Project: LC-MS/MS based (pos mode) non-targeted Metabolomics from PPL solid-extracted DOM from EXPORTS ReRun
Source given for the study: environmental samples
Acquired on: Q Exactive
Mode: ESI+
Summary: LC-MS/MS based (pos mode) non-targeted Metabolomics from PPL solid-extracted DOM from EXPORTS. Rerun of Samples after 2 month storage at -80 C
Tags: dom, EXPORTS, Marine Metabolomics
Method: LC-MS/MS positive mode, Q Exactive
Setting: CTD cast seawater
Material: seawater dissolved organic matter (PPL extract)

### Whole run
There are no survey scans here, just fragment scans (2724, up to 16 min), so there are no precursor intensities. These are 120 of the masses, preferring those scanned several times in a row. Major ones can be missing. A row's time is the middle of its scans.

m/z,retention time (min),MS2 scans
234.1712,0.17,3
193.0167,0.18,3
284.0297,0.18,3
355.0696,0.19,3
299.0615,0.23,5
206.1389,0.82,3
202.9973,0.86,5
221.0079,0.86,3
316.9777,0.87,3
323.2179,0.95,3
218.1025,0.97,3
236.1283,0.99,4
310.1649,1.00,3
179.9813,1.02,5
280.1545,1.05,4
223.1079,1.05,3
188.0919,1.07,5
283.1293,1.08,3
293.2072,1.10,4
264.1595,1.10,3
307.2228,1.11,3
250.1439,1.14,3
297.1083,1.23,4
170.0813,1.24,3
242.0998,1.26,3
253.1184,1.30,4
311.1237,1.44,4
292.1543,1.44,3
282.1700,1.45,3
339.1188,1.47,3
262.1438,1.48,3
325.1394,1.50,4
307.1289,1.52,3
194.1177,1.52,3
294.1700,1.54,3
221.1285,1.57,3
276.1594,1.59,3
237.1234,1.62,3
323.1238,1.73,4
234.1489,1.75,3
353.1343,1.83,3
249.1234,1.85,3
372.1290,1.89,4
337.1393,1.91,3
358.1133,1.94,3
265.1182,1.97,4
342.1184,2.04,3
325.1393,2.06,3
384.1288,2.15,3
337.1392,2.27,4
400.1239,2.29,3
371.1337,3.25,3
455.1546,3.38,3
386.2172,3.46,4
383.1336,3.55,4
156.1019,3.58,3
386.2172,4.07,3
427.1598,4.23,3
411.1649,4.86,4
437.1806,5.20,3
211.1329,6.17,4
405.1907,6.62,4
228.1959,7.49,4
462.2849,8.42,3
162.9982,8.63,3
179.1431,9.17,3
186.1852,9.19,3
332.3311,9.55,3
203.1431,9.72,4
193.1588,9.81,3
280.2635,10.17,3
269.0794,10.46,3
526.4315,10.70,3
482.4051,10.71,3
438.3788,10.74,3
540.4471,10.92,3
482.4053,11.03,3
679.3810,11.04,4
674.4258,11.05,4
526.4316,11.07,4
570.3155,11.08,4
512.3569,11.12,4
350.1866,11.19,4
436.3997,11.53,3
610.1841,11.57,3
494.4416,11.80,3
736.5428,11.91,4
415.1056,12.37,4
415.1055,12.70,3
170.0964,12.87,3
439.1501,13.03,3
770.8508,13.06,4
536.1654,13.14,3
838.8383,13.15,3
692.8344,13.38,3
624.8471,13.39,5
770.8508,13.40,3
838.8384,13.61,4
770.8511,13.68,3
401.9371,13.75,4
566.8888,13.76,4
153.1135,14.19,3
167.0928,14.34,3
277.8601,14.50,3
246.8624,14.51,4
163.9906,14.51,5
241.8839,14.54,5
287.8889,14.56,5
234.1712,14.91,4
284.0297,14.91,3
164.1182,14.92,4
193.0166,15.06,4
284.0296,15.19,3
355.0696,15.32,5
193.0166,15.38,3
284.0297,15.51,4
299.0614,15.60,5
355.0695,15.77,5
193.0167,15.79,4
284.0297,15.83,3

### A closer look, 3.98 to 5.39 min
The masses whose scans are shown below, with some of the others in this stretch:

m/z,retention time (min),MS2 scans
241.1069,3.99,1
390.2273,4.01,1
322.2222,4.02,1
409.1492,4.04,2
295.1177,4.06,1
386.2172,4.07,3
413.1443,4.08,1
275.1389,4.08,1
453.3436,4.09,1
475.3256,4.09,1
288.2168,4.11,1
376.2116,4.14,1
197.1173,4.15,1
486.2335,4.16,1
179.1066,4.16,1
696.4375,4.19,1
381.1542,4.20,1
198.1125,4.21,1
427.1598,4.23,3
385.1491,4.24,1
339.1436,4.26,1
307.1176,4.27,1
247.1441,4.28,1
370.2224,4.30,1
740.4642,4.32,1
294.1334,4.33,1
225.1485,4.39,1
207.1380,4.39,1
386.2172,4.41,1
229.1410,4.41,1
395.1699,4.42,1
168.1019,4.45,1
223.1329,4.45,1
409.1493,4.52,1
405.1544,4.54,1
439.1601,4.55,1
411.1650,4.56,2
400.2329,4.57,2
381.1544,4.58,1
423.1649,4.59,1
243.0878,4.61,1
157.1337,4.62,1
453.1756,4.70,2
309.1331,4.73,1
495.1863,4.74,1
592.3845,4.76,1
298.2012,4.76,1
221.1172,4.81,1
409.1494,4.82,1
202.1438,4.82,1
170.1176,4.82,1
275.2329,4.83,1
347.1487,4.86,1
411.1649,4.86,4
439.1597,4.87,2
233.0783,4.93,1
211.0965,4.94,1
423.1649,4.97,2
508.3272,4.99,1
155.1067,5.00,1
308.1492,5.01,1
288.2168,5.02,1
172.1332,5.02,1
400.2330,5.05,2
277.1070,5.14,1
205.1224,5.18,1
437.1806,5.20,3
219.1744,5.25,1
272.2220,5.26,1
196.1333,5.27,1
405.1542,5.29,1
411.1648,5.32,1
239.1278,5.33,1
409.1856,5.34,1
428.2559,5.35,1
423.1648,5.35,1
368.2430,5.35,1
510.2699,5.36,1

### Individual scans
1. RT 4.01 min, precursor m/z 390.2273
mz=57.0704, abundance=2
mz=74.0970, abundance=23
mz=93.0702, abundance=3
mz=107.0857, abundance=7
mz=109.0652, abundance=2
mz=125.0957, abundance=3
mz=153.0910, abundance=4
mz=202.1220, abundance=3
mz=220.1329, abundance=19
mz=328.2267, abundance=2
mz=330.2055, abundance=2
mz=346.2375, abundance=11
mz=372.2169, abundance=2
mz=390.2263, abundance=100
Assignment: Ion formula C22H32NO5+; adduct and structure open. Estimated probability 0.98.

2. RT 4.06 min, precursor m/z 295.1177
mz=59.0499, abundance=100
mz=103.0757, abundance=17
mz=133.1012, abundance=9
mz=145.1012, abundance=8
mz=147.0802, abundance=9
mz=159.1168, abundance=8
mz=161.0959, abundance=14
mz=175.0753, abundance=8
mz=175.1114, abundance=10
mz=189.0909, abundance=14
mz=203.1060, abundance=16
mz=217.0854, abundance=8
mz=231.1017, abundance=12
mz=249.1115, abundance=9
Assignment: Fragments: 161.0959 C11H13O+, 103.0757 C5H11O2+, 59.0499 C3H7O+. Ion C15H19O6+, likely [M+H]+ of C15H18O6; structure open. Estimated probability 0.93.
Possible structures for C15H18O6 [M+H]+ (probability):
Merrilactone A, CC12OC3C4(C)C(=O)OCC4(C)C4(CC1O)OC(=O)CC324 10%
none of these 90%

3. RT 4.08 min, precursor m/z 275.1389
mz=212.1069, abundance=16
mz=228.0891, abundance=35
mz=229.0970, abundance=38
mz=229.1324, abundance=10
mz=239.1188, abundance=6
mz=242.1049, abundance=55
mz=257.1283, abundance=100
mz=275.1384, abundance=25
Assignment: Ion C15H19N2O3+, likely [M+H]+ of C15H18N2O3; structure open. Estimated probability 0.93.

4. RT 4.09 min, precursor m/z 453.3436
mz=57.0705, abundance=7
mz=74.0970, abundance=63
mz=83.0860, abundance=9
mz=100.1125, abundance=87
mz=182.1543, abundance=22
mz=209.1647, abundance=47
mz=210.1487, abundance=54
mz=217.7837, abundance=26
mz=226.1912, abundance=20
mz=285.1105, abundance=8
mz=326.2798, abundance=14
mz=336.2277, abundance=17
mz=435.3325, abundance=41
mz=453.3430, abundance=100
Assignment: Ion formula C24H45N4O4+; adduct and structure open. Estimated probability 0.94. Class: Lactams.

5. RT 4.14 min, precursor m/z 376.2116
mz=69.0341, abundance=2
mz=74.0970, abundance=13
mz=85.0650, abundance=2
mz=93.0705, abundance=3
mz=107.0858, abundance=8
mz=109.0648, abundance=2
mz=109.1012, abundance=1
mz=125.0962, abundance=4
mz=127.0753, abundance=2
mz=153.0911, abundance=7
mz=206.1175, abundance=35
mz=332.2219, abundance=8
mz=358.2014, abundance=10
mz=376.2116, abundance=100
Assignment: Ion formula C21H30NO5+; adduct and structure open. Estimated probability 0.97.

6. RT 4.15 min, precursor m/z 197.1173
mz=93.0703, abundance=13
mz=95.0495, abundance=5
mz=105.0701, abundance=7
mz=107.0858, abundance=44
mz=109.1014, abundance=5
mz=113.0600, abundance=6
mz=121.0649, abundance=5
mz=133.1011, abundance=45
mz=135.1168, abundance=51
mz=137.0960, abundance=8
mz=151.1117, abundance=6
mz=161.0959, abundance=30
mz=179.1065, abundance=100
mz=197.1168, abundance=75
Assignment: [M+H]+ of Loliolide (C11H16O3); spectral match. CC1(C)CC(O)CC2(C)OC(=O)C=C12

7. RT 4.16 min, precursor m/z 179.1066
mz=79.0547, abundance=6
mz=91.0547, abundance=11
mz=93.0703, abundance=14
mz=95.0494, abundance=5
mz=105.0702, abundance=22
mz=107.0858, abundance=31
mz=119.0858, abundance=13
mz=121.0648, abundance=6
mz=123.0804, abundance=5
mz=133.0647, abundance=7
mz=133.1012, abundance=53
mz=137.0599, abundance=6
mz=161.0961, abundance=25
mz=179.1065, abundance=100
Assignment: Comes out with scan 6, and together they fit one molecule, C11H16O3, as [M+H]+ there and [M+H-H2O]+ here. So this ion is probably C11H15O2+.

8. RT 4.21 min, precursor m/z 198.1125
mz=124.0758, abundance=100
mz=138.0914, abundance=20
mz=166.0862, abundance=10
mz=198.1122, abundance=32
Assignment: Ion C10H16NO3+, likely [M+H]+ of C10H15NO3; structure open. Estimated probability 0.73.

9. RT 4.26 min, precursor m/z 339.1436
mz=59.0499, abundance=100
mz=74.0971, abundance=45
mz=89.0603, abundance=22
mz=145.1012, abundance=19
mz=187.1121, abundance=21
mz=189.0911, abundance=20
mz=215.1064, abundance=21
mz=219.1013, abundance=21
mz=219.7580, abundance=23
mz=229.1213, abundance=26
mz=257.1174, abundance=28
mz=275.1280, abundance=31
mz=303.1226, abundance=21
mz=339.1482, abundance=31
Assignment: Assigned ions: 275.1280 C16H19O4+, 257.1174 C16H17O3+, 59.0499 C3H7O+. Ion C17H23O7+, likely [M+H]+ of C17H22O7; structure open. Estimated probability 0.94.

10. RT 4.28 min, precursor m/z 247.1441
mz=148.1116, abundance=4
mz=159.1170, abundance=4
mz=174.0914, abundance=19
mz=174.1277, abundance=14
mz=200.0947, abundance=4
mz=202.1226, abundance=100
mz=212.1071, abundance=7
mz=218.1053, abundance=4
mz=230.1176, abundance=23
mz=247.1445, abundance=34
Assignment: Ion formula C14H19N2O2+; adduct and structure open. Estimated probability 1.00.

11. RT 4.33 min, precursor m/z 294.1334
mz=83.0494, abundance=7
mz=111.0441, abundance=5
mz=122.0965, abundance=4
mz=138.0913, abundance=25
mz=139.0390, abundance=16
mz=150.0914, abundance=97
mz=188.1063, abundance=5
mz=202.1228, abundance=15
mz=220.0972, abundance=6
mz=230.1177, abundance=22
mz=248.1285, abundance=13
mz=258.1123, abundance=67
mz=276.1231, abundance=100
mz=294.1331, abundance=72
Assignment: Ion C15H20NO5+, likely [M+H]+ of C15H19NO5; structure open. Estimated probability 0.83.

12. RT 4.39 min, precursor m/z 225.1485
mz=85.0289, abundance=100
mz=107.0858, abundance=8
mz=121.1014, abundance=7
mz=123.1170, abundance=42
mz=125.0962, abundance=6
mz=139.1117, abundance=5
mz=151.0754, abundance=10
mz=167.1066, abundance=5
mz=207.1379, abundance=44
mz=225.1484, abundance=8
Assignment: Ion formula C13H21O3+; adduct and structure open. Estimated probability 1.00.

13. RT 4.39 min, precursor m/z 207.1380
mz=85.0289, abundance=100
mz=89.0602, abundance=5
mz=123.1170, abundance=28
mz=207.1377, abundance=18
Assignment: Ion formula C13H19O2+; adduct and structure open. Estimated probability 1.00.
Possible structures (probability):
CC(O)=CC(=O)C1=C(C)C=CCC1(C)C as [M+H]+ (in silico) 7%
CC(=O)CC(=O)C1=C(C)CC(O)CC1(C)C as [M+H-H2O]+ 3%
none of these 90%

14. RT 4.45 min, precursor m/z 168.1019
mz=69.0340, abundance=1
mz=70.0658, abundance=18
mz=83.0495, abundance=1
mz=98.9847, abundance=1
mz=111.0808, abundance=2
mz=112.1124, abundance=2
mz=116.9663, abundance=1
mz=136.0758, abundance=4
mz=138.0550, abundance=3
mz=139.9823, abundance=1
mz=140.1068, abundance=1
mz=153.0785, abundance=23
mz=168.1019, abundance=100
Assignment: Assigned product ions: 136.0758 C8H10NO+, 70.0658 C4H8N+. Ion formula C9H14NO2+; adduct and structure open. Estimated probability 0.99.

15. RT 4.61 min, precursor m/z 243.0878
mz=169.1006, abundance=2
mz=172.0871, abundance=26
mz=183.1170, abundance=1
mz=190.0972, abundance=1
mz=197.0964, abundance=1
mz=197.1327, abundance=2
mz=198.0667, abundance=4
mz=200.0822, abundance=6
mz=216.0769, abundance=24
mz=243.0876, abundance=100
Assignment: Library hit: lumichrome; C12H10N4O2; [M+H]+; Cc1cc2nc3[nH]c(=O)[nH]c(=O)c3nc2cc1C.

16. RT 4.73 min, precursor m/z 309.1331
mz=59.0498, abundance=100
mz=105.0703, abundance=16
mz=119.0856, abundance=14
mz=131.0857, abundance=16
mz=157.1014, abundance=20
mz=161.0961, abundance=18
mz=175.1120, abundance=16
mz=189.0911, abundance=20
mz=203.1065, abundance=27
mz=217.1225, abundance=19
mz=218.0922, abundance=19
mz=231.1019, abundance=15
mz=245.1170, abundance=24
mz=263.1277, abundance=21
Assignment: Ion C16H21O6+, likely [M+H]+ of C16H20O6; structure open. Estimated probability 0.94.

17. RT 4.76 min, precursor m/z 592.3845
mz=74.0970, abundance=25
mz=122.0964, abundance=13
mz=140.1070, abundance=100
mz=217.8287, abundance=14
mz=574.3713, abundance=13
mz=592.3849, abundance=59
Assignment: Ion formula C33H54NO8+; adduct and structure open. Estimated probability 0.91.

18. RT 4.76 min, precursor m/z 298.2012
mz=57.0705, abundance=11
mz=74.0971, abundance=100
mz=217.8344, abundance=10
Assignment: Tentative composition C16H28NO4+. Estimated probability 0.57.

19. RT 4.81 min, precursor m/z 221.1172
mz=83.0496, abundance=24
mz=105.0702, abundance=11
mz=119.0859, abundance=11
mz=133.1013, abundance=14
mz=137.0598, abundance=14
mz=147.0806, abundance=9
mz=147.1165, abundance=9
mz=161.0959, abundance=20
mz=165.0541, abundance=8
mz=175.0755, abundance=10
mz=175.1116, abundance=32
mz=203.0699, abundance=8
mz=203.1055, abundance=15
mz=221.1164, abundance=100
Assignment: Assigned ions: 175.1116 C12H15O+, 161.0959 C11H13O+, 137.0598 C8H9O2+, 133.1013 C10H13+, 119.0859 C9H11+, 83.0496 C5H7O+. Ion formula C13H17O3+; adduct and structure open. Estimated probability 1.00.

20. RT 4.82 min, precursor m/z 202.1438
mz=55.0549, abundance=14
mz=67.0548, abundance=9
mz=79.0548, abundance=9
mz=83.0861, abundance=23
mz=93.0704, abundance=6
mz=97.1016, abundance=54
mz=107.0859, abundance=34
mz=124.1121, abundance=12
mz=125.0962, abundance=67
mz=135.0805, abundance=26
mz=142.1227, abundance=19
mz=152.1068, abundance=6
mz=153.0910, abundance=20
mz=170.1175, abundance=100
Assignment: Peaks explained: 170.1175 C9H16NO2+, 125.0962 C8H13O+, 107.0859 C8H11+, 97.1016 C7H13+. Ion C10H20NO3+, likely [M+H]+ of C10H19NO3; structure open. Estimated probability 0.99.
Possible structures for C10H19NO3 [M+H]+ (probability):
methyl 9-amino-9-oxononanoate, COC(=O)CCCCCCCC(N)=O 42%
10-amino-10-oxodecanoic acid, NC(=O)CCCCCCCCC(=O)O 3%
8-amino-3,6-dimethyl-8-oxooctanoic acid, CC(CCC(C)CC(=O)O)CC(N)=O 3%
none of these 52%

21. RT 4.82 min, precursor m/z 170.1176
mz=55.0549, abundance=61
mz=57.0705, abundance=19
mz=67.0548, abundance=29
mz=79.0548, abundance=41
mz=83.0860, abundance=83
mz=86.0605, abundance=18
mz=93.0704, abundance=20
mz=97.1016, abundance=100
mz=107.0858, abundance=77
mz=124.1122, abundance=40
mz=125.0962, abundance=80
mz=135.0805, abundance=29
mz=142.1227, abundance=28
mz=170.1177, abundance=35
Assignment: Fragments: 97.1016 C7H13+, 83.0860 C6H11+. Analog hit: Azelaic acid | O=C(O)CCCCCCCC(=O)O | [M+H-H2O]+ | delta -0.9840 | +HN -O. Ion formula C9H16NO2+. The link is tentative.

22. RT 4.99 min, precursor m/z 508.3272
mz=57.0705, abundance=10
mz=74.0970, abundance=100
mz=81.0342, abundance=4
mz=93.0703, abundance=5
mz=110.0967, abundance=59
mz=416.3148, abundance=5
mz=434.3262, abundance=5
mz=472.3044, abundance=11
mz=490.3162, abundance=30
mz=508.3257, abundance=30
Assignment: Precursor ion composition C28H46NO7+; no structure assigned.

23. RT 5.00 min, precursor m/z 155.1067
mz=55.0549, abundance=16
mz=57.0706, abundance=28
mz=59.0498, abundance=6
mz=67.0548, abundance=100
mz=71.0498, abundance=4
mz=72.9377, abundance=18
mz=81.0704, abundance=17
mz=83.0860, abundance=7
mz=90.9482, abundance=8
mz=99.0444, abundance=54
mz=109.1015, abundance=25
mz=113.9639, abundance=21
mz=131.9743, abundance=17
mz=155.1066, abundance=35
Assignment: Ion C9H15O2+, likely [M+H]+ of C9H14O2; structure open. Estimated probability 0.97.

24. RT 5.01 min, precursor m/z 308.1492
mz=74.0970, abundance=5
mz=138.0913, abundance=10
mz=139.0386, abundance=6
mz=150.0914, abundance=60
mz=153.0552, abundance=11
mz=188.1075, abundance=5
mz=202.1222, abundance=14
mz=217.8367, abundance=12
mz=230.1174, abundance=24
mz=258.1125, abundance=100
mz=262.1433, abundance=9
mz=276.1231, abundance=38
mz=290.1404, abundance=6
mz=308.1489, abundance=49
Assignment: Ion C16H22NO5+, likely [M+H]+ of C16H21NO5; structure open. Estimated probability 0.90.

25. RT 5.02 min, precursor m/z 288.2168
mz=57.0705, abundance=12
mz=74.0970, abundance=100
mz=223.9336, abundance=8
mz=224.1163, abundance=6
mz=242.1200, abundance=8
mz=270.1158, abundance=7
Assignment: Tentative composition C15H30NO4+. Estimated probability 0.68.

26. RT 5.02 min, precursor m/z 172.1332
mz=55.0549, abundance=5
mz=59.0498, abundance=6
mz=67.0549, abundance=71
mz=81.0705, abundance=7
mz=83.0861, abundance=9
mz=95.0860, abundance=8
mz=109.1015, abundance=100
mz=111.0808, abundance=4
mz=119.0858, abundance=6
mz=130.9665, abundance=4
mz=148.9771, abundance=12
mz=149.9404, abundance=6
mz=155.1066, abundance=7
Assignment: Elutes with scan 23, and the two masses fit one molecule, C9H14O2, as [M+H]+ there and [M+NH4]+ here. So this ion is probably C9H18NO2+.

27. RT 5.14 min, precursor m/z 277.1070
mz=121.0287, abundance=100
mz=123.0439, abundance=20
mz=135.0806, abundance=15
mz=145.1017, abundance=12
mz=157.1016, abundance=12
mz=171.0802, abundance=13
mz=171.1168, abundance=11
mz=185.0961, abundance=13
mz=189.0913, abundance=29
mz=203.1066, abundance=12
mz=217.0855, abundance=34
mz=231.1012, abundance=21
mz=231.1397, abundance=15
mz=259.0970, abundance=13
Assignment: Assigned ions: 231.1012 C14H15O3+, 189.0913 C12H13O2+, 123.0439 C7H7O2+, 121.0287 C7H5O2+. Ion formula C15H17O5+; adduct and structure open. Estimated probability 0.99.

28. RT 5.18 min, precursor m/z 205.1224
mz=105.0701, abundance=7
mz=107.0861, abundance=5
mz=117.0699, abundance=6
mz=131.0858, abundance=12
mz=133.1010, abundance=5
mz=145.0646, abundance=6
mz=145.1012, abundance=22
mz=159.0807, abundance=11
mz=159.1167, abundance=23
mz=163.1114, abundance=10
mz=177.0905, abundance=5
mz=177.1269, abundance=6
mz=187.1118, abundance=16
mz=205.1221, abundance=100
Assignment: Ion formula C13H17O2+; adduct and structure open. Estimated probability 1.00.

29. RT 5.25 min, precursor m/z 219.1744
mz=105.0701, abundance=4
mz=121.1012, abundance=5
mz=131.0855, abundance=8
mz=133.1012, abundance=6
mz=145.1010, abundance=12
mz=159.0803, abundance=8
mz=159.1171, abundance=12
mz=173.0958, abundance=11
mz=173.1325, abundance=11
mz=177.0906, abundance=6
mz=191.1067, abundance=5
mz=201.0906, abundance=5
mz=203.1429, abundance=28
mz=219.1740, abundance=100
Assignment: Ion formula C15H23O+; adduct and structure open. Estimated probability 1.00.

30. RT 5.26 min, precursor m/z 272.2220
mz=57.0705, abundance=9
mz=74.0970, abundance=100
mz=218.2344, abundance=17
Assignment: Peaks explained: 74.0970 C4H12N+, 57.0705 C4H9+. Ion formula C15H30NO3+; adduct and structure open. Estimated probability 1.00.

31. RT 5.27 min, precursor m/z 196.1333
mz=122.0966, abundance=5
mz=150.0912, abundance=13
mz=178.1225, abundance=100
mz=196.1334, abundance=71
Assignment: Fragment formulas: 178.1225 C11H16NO+, 150.0912 C9H12NO+, 122.0966 C8H12N+. Ion formula C11H18NO2+; adduct and structure open. Estimated probability 1.00.

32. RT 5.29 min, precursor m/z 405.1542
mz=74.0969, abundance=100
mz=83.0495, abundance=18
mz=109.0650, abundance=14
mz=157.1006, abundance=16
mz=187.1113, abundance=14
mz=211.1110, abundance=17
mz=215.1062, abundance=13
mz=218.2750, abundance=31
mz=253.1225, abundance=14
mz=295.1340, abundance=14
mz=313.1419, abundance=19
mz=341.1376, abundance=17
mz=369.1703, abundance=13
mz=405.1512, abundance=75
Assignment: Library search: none. Formula: undetermined. Fragments with one fitting formula: 109.0650 C7H9O+, 83.0495 C5H7O+, 74.0969 C4H12N+.

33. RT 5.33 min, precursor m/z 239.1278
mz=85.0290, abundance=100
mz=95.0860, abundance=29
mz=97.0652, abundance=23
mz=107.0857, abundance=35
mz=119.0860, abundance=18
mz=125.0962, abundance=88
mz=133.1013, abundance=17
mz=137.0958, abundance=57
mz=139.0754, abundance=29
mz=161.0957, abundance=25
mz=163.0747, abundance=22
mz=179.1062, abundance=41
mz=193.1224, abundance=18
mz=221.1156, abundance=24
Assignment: Ion C13H19O4+, likely [M+H]+ of C13H18O4; structure open. Estimated probability 0.96.

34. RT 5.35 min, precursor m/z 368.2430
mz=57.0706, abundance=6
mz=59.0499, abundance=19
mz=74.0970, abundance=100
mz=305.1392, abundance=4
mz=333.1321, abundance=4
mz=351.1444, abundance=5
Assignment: Ion formula C20H34NO5+; adduct and structure open. Estimated probability 0.95.

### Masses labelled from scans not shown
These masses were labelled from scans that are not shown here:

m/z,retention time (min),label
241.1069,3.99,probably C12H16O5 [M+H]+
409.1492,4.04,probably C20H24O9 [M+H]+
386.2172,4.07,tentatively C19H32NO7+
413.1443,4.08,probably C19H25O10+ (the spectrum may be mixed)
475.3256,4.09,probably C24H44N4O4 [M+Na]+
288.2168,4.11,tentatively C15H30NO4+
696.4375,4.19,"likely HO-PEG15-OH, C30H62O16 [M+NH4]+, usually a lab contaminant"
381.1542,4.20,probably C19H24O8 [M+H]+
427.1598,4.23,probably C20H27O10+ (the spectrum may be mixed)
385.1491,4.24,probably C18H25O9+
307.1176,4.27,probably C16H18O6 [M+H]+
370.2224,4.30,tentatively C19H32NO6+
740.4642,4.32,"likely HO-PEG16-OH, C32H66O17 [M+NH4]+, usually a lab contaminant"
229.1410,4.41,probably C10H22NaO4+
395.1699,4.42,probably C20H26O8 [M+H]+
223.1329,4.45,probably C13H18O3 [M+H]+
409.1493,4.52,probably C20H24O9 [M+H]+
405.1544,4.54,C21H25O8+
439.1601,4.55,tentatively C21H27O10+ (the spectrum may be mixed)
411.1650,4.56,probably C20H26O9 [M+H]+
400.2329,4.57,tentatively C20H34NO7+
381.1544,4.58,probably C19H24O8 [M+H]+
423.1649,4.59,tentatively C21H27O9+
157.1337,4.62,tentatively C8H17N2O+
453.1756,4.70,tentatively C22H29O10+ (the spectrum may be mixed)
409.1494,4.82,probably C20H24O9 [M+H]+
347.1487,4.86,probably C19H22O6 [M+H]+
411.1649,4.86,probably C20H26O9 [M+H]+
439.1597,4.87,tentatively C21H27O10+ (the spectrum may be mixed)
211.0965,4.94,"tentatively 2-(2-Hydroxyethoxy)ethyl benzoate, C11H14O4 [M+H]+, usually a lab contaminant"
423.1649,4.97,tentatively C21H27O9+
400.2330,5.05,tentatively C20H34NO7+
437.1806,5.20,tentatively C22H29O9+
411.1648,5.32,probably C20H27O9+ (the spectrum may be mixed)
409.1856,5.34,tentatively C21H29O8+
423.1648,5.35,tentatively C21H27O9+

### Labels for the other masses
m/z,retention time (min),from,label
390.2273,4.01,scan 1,C22H32NO5+
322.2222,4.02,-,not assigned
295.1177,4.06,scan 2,probably C15H18O6 [M+H]+
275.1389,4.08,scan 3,probably C15H18N2O3 [M+H]+
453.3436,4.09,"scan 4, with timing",probably [M+H]+ of the molecule that gives 475.3256 (C24H44N4O4)
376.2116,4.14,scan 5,C21H30NO5+
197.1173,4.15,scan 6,"putatively Loliolide, C11H16O3 [M+H]+"
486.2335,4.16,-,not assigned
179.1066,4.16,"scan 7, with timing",probably [M+H-H2O]+ of the molecule that gives 197.1173 (putatively Loliolide)
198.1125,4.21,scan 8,probably C10H15NO3 [M+H]+
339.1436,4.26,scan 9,probably C17H22O7 [M+H]+
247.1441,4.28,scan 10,C14H19N2O2+
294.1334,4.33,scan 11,probably C15H19NO5 [M+H]+
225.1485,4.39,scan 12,C13H21O3+
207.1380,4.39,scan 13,C13H19O2+
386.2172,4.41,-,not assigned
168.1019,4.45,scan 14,C9H14NO2+
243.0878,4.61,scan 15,"putatively lumichrome, C12H10N4O2 [M+H]+"
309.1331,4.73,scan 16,probably C16H20O6 [M+H]+
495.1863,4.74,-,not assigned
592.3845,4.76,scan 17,C33H54NO8+
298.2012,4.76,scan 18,tentatively C16H28NO4+
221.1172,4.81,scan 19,C13H17O3+
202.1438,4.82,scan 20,probably C10H19NO3 [M+H]+
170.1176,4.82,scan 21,C9H16NO2+
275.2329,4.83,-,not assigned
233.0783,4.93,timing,"probably [M+Na]+ of the molecule that gives 211.0965 (tentatively 2-(2-Hydroxyethoxy)ethyl benzoate), usually a lab contaminant"
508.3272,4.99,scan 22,C28H46NO7+
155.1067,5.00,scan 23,probably C9H14O2 [M+H]+
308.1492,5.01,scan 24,probably C16H21NO5 [M+H]+
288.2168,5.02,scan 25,tentatively C15H30NO4+
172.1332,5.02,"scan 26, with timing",probably [M+NH4]+ of the molecule that gives 155.1067 (C9H14O2)
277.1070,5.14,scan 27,C15H17O5+
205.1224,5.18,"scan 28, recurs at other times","C13H17O2+ (perhaps background, or a peak's tail)"
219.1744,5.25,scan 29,C15H23O+
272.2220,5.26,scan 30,C15H30NO3+
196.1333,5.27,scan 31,C11H18NO2+
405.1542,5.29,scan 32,not assigned
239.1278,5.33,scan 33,probably C13H18O4 [M+H]+
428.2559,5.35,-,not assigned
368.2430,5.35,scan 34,C20H34NO5+
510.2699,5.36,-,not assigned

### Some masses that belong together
- At 4.09 min, 2 masses probably come from one molecule, C24H44N4O4: 475.3256 [M+Na]+ and 453.3436 [M+H]+.
- At 4.15 min, 2 masses probably come from one molecule, putatively Loliolide (C11H16O3): 197.1173 [M+H]+ and 179.1066 [M+H-H2O]+.
- At 4.94 min, 2 masses probably come from one molecule, tentatively 2-(2-Hydroxyethoxy)ethyl benzoate (C11H14O4), usually a lab contaminant: 211.0965 [M+H]+ and 233.0783 [M+Na]+.
- At 5.00 min, 2 masses probably come from one molecule, C9H14O2: 155.1067 [M+H]+ and 172.1332 [M+NH4]+.